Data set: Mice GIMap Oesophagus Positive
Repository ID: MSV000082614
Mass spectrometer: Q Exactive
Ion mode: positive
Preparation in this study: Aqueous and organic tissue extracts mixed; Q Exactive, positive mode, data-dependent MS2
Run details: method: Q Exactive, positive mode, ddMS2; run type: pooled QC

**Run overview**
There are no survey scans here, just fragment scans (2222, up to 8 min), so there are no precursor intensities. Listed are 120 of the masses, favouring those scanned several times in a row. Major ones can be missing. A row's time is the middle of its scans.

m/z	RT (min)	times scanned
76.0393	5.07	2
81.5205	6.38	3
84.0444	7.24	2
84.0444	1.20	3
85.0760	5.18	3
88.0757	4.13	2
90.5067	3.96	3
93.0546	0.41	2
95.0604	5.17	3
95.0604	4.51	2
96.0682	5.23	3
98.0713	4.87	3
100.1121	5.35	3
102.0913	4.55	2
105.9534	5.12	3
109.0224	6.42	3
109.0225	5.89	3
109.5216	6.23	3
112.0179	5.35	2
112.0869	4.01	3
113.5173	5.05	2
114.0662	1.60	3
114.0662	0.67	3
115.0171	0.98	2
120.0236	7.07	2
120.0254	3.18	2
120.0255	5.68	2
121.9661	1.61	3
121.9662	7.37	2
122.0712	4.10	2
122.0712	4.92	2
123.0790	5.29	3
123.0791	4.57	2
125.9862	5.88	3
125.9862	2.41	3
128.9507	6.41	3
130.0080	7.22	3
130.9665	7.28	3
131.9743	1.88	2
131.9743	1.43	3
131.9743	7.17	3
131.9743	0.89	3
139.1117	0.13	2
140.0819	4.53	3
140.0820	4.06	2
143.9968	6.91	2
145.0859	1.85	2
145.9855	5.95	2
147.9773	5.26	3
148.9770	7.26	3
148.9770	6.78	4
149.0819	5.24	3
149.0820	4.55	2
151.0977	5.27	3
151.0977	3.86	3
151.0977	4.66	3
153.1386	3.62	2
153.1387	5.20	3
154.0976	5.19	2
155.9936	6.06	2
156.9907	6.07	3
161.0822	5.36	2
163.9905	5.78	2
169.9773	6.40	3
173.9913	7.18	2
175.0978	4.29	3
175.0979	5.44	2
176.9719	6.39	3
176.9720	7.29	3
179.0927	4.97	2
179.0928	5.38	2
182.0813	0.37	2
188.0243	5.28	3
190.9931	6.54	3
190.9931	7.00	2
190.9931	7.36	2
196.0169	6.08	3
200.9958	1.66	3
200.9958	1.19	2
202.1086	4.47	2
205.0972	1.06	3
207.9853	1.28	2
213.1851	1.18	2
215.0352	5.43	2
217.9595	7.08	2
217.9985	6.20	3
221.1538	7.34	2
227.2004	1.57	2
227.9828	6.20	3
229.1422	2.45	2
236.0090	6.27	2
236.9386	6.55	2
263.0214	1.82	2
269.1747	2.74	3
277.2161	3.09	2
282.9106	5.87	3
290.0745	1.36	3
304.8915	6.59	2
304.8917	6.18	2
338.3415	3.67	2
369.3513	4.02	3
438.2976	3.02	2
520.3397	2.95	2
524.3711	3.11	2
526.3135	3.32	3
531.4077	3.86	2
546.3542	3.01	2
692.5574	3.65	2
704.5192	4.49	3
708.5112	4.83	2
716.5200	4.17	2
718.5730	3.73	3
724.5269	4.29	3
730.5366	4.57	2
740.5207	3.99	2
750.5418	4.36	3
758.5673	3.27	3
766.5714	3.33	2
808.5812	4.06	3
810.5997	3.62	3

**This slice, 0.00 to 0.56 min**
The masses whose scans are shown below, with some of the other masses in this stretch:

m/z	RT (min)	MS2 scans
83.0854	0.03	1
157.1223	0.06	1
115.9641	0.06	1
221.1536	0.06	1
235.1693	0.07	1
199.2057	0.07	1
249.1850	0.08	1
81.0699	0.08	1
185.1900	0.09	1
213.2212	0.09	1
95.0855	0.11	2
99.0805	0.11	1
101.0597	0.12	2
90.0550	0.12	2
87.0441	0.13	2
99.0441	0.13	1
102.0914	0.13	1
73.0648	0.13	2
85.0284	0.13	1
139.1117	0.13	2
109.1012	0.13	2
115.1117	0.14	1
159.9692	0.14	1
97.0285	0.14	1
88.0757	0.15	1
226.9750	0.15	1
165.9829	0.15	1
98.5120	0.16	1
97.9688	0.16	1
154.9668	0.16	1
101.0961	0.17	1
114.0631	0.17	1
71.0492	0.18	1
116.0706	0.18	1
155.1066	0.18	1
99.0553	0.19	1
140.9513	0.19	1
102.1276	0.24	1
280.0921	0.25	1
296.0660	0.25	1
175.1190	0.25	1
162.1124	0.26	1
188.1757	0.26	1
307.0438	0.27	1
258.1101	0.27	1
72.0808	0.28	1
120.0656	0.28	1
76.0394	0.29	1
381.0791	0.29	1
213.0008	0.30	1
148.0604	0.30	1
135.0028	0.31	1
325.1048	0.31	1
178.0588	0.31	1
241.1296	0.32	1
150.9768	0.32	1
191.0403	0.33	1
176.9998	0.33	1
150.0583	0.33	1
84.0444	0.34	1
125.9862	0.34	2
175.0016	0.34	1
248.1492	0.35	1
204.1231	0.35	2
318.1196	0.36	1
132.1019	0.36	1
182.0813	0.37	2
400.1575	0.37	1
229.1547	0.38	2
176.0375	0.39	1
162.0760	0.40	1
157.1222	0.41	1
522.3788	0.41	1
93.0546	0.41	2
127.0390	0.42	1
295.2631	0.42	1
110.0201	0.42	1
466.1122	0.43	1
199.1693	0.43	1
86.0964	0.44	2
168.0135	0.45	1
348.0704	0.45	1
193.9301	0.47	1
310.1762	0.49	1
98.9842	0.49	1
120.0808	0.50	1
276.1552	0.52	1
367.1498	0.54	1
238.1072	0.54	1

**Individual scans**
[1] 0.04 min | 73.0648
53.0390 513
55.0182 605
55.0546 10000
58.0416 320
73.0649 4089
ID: Likely formula C4H8O ([M+H]+, ion C4H9O+).
Peak formulas, by exact mass:
55.0546 C4H7+
73.0649 precursor
Possible structures for C4H8O [M+H]+ (probability):
Butanone, CCC(C)=O 0.47
2-methylpropanal, CC(C)C=O 0.11
not listed 0.42

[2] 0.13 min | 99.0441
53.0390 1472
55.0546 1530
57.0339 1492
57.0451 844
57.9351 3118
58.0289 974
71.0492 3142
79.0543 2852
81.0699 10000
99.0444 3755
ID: Likely formula C5H6O2 ([M+H]+, ion C5H7O2+).

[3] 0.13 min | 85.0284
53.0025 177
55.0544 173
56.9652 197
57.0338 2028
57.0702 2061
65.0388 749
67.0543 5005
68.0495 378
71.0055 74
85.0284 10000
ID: Likely formula C4H4O2 ([M+H]+, ion C4H5O2+).

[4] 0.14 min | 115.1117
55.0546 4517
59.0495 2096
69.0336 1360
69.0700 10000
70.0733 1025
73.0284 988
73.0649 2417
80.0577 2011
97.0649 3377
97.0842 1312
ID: Likely formula C7H14O ([M+H]+, ion C7H15O+).
Peak formulas, by exact mass:
55.0546 C4H7+
59.0495 C3H7O+
69.0700 C5H9+
73.0649 C4H9O+

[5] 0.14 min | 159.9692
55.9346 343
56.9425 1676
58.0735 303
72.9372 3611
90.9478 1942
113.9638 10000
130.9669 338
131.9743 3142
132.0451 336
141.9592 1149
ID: Reads as inorganic or metal-containing ion.

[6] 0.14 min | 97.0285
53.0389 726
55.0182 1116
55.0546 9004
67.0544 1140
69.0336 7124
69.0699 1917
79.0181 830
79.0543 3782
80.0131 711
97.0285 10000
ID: Likely formula C5H4O2 ([M+H]+, ion C5H5O2+).

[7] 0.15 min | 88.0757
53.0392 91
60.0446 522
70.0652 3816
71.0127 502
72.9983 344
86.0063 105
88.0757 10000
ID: Likely formula C4H9NO ([M+H]+, ion C4H10NO+). This scan alone may not settle the call.
Peak formulas, by exact mass:
60.0446 C2H6NO+
70.0652 C4H8N+
88.0757 precursor
Possible structures for C4H9NO [M+H]+ (probability):
2-(1-Aziridinyl)ethanol, OCCN1CC1 0.08
pyrrolidin-3-ol, OC1CCNC1 0.04
not listed 0.88

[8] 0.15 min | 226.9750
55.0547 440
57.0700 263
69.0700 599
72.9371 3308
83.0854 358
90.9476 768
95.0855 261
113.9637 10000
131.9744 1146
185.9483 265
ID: Probably not a sample metabolite as such: iron adduct ion, FeC6H7N2O4+.

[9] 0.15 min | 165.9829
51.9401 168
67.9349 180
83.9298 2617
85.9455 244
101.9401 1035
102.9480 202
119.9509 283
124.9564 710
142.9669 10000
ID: Reads as inorganic or metal-containing ion.

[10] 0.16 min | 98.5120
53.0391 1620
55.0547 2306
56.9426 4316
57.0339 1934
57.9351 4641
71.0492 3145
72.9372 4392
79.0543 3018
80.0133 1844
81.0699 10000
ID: No formula scored well. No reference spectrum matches.

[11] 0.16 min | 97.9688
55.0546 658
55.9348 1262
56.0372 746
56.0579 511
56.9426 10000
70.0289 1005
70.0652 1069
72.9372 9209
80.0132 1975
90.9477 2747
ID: Reads as inorganic or metal-containing ion.

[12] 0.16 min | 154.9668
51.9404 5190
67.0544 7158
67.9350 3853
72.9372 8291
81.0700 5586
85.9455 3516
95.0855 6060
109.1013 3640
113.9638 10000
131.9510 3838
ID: Reads as inorganic or metal-containing ion.

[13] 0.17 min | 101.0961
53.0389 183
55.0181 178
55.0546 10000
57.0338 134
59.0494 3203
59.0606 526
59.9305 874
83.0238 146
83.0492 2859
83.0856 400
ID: Likely formula C6H12O ([M+H]+, ion C6H13O+).
Peak formulas, by exact mass:
55.0546 C4H7+
59.0494 C3H7O+
Possible structures for C6H12O [M+H]+ (probability):
3-Hexen-1-ol, CCC=CCCO 0.27
1-hexen-3-ol, C=CC(O)CCC 0.07
Methyl isobutyl ketone, CC(=O)CC(C)C 0.06
3-Methyl-1-penten-3-ol, C=CC(C)(O)CC 0.05
not listed 0.55

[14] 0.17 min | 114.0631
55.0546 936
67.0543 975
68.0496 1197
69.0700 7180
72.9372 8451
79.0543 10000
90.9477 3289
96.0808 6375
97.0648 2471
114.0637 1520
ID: The ion is C6H9O2+. The selected precursor is its M+1 isotope peak.

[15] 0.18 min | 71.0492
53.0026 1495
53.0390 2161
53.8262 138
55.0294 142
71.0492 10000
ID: The ion is C4H7O+.
Peak formulas, by exact mass:
53.0390 C4H5+
71.0492 precursor
Possible structures for C4H6O [M+H]+ (probability):
Methyl vinyl ketone, C=CC(C)=O 0.14
2-methylcyclopropen-1-ol, CC1=C(O)C1 0.07
2-oxabicyclo[1.1.1]pentane, C1C2CC1O2 0.05
not listed 0.74

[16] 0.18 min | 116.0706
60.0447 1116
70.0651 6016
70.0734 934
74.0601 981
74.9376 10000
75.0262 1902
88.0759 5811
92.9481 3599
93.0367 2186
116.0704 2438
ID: The ion is C5H10NO2+.

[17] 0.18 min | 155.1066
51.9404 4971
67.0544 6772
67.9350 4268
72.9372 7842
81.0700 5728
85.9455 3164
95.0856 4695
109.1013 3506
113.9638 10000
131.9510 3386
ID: Likely formula C9H14O2 ([M+H]+, ion C9H15O2+). Much of the strong signal is not assigned to this ion.

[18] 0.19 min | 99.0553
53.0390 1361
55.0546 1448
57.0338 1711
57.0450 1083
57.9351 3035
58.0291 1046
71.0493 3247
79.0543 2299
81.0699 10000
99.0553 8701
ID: Best ion formula, uncertain: C4H7N2O+. The call may need more than this one scan.

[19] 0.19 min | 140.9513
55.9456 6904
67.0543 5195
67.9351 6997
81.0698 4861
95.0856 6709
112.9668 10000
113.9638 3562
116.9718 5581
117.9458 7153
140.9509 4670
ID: Reads as inorganic or metal-containing ion.

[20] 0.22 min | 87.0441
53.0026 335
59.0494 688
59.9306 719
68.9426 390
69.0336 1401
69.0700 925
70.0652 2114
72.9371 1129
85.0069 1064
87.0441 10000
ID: Precursor loses H2O to 69.0336, CO to 59.0494. Small ions: 69.0336 C4H5O+, 59.0494 C3H7O+. No formula scored well. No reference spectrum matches.

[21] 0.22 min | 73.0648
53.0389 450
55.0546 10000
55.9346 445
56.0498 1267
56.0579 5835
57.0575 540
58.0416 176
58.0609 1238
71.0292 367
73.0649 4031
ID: Likely formula C4H8O ([M+H]+, ion C4H9O+).
Peak formulas, by exact mass:
55.0546 C4H7+
73.0649 precursor
Possible structures for C4H8O [M+H]+ (probability):
2-methylpropanal, CC(C)C=O 0.39
Butanone, CCC(C)=O 0.11
not listed 0.50

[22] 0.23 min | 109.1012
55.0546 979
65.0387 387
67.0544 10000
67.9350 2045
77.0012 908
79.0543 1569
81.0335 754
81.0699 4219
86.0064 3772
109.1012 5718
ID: Best ion formula, uncertain: C8H13+.
Peak formulas, by exact mass:
55.0546 C4H7+
67.0544 C5H7+
79.0543 C6H7+
81.0699 C6H9+
109.1012 precursor

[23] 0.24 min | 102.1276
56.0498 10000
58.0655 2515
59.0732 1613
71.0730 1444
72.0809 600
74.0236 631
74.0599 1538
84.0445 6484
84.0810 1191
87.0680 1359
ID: Likely formula C6H15N ([M+H]+, ion C6H16N+).

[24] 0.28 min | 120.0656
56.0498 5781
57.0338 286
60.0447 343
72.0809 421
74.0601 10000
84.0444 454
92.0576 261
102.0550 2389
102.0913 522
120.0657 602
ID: The ion is C4H10NO3+. Class: Carboxylic acids and derivatives.
Peak formulas, by exact mass:
56.0498 C3H6N+
74.0601 C3H8NO+
84.0444 C4H6NO+
102.0550 C4H8NO2+
120.0657 precursor

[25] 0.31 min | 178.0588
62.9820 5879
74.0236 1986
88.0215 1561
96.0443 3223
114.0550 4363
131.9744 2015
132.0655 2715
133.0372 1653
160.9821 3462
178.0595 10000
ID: The ion is C6H9N3NaO2+. This scan alone may not settle the call.

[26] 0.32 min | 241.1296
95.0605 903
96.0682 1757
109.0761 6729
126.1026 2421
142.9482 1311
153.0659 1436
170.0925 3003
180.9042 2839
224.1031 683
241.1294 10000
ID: Likely Anserine, Cn1cncc1CC(NC(=O)CCN)C(=O)O (C10H16N4O3, [M+H]+). Class: Peptidomimetics.
Peak formulas, by exact mass:
95.0605 C5H7N2+ (piece *Cc1cncn1C)
109.0761 C6H9N2+
126.1026 C6H12N3+
153.0659 C7H9N2O2+ (piece *C(Cc1cncn1C)C(=O)O)
170.0925 C7H12N3O2+ (piece *NC(Cc1cncn1C)C(=O)O)
224.1031 C10H14N3O3+
241.1294 precursor
Possible structures for C10H16N4O3 [M+H]+ (probability):
Anserine, Cn1cncc1CC(NC(=O)CCN)C(=O)O 0.83
not listed 0.17

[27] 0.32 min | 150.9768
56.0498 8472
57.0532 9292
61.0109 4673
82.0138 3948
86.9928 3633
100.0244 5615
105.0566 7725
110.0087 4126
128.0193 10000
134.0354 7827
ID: No formula scored well. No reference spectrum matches.

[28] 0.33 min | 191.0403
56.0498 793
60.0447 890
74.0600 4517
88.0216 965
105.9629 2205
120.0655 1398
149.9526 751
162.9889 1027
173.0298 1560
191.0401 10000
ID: Precursor loses H2O to 173.0298. Small ions: 120.0655 C4H10NO3+. No formula scored well. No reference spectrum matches.

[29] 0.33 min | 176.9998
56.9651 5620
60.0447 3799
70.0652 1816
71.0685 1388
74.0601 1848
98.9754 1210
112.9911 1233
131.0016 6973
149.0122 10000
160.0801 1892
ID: No formula scored well. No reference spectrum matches.

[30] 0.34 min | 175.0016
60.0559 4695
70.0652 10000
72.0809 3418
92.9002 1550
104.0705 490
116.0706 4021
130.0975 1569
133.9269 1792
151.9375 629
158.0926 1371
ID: Best ion formula, uncertain: C5H4KN4O+. This ion alone may not settle the call. Much of the strong signal is not assigned to this ion.

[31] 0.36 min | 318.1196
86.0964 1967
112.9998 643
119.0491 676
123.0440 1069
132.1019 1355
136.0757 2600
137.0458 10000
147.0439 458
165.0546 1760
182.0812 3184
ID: Formula candidates: C14H16N5O4+, score 0.54. If right, neutral C14H15N5O4, [M+H]+. Under C14H16N5O4+: fragments: 182.0812 C9H12NO3+, 165.0546 C9H9O3+, 147.0439 C9H7O2+, 137.0458 C5H5N4O+, 136.0757 C8H10NO+, 123.0440 C7H7O2+, 119.0491 C8H7O+. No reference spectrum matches.

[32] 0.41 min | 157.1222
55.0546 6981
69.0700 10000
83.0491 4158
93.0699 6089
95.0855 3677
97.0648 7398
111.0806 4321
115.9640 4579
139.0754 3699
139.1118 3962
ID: Precursor loses H2O to 139.1118, C2H6O to 111.0806. Small ions: 139.1118 C9H15O+, 111.0806 C7H11O+, 97.0648 C6H9O+, 95.0855 C7H11+, 83.0491 C5H7O+, 69.0700 C5H9+, 55.0546 C4H7+. No formula scored well. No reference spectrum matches.

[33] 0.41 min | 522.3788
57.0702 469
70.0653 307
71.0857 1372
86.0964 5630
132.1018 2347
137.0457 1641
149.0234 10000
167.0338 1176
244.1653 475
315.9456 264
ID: Small ions: 137.0457 C5H5N4O+, 132.1018 C6H14NO2+, 86.0964 C5H12N+, 71.0857 C5H11+. Often a marker: 86.0964 (leucine or isoleucine immonium); isomers are possible. No formula scored well. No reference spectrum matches.

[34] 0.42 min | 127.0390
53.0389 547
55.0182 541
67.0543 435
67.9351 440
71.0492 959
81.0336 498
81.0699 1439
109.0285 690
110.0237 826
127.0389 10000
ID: The ion is C6H7O3+.

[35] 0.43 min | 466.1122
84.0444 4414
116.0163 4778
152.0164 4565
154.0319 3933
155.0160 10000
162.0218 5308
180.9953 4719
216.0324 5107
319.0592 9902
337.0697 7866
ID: Likely formula C16H23N3O11S ([M+H]+, ion C16H24N3O11S+).
Peak formulas, by exact mass:
84.0444 C4H6NO+
116.0163 C4H6NOS+
152.0164 C7H6NOS+
154.0319 C7H8NOS+
155.0160 C7H7O2S+
162.0218 C5H8NO3S+
180.9953 C8H5O3S+
216.0324 C8H10NO4S+
319.0592 C11H15N2O7S+
337.0697 C11H17N2O8S+

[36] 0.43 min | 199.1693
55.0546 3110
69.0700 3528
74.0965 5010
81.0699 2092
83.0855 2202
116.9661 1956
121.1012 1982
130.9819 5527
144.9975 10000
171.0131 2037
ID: The ion is C12H23O2+. Much of the strong signal is not assigned to this ion.

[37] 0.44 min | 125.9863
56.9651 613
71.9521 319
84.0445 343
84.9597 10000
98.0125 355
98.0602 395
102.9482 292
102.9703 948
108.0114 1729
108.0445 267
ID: Probably not a sample metabolite as such: calcium adduct ion, CaC3H4NO2+.

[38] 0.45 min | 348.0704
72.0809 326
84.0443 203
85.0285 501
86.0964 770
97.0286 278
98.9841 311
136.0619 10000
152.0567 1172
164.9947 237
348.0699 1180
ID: Level 2: 3'-AMP | C10H14N5O7P | [M+H]+ | Nc1ncnc2c1ncn2C1OC(CO)C(OP(=O)(O)O)C1O The spectrum does not separate it from adenosine 5'-monophosphate (Nc1ncnc2c1ncn2C1OC(COP(=O)(O)O)C(O)C1O).
Peak formulas, by exact mass:
85.0285 C4H5O2+
97.0286 C5H5O2+
98.9841 H4O4P+
136.0619 C5H6N5+
164.9947 C4H6O5P+
348.0699 precursor

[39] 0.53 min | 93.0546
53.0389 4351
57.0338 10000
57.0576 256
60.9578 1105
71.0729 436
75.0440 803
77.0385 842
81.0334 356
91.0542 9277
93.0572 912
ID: [M+H]+ of C3H8O3; best candidate, uncertain: Glycerol, OCC(O)CO.

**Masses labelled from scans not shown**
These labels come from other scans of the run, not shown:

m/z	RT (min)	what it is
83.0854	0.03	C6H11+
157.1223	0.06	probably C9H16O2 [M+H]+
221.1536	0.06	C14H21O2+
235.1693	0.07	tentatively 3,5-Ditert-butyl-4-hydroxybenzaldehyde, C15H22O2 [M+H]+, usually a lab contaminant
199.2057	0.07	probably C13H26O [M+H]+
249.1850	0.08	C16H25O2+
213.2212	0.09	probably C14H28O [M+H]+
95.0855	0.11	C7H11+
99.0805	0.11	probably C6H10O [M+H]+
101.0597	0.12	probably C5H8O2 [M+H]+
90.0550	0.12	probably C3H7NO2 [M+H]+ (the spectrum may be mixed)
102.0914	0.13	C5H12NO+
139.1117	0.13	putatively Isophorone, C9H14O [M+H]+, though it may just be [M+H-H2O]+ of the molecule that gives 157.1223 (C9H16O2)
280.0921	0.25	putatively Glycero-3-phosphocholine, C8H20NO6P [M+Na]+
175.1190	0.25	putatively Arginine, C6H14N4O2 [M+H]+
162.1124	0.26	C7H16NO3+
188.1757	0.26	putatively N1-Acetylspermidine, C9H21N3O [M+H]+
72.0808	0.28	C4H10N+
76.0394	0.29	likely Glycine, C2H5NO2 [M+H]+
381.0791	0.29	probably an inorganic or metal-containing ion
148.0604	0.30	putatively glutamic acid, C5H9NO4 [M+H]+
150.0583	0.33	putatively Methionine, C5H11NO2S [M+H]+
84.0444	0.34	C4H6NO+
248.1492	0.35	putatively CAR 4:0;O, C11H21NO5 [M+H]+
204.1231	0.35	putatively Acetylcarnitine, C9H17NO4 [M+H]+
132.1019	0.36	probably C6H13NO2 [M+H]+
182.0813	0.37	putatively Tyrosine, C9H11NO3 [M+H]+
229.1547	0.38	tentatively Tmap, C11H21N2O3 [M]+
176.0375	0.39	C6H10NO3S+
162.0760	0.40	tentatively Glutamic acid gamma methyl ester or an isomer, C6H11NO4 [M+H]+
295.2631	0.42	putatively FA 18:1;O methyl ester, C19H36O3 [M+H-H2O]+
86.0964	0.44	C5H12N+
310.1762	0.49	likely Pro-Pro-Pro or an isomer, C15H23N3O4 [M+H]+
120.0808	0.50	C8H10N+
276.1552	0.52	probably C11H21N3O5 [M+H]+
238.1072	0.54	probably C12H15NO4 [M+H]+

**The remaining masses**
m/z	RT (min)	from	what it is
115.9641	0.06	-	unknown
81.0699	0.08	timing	probably [M+H-H2O]+ of the molecule that gives 99.0805 (C6H10O)
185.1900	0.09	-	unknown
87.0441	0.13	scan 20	unknown
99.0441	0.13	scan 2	probably C5H6O2 [M+H]+
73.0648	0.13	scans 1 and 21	probably C4H8O [M+H]+
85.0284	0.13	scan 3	probably C4H4O2 [M+H]+
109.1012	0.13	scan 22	tentatively C8H13+
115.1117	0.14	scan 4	probably C7H14O [M+H]+
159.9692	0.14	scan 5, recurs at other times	probably an inorganic or metal-containing ion (perhaps background, or a peak's tail)
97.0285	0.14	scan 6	probably C5H4O2 [M+H]+
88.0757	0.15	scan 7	probably C4H9NO [M+H]+
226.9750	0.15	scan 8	probably an iron adduct ion
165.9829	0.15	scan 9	probably an inorganic or metal-containing ion
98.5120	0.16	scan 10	unknown
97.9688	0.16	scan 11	probably an inorganic or metal-containing ion
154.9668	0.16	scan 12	probably an inorganic or metal-containing ion
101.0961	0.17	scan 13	probably C6H12O [M+H]+
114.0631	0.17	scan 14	perhaps an isotope peak of C6H9O2+
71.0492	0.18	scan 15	C4H7O+
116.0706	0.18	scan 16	probably C5H10NO2+
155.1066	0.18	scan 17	probably C9H14O2 [M+H]+ (the spectrum may be mixed)
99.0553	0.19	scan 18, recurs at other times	tentatively C4H7N2O+ (perhaps background, or a peak's tail)
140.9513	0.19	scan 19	probably an inorganic or metal-containing ion
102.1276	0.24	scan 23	probably C6H15N [M+H]+
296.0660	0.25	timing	probably [M+K]+ of the molecule that gives 280.0921 (putatively Glycero-3-phosphocholine)
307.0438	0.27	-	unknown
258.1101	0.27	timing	probably [M+H]+ of the molecule that gives 280.0921 (putatively Glycero-3-phosphocholine)
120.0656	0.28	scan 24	C4H10NO3+
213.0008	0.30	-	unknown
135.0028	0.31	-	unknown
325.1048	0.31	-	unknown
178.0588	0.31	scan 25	probably C6H9N3NaO2+
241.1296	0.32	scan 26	likely Anserine, C10H16N4O3 [M+H]+
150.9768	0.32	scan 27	unknown
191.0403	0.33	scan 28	unknown
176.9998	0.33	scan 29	unknown
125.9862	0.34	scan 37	probably a calcium adduct ion
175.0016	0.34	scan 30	tentatively C5H4KN4O+ (the spectrum may be mixed)
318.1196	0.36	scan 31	unknown
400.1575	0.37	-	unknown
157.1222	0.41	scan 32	unknown
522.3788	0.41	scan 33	unknown
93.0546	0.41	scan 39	tentatively Glycerol, C3H8O3 [M+H]+
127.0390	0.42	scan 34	probably C6H7O3+
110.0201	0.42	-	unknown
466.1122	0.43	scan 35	probably C16H23N3O11S [M+H]+
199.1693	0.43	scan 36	probably C12H23O2+ (the spectrum may be mixed)
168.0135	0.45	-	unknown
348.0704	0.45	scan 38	putatively 3'-AMP or an isomer, C10H14N5O7P [M+H]+
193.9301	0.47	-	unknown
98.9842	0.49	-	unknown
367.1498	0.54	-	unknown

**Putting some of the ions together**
- At 0.11 min, 2 masses probably come from one molecule, C6H10O: 99.0805 [M+H]+ and 81.0699 [M+H-H2O]+.
- At 0.25 min, 3 masses probably come from one molecule, putatively Glycero-3-phosphocholine (C8H20NO6P): 280.0921 [M+Na]+, 258.1101 [M+H]+ and 296.0660 [M+K]+.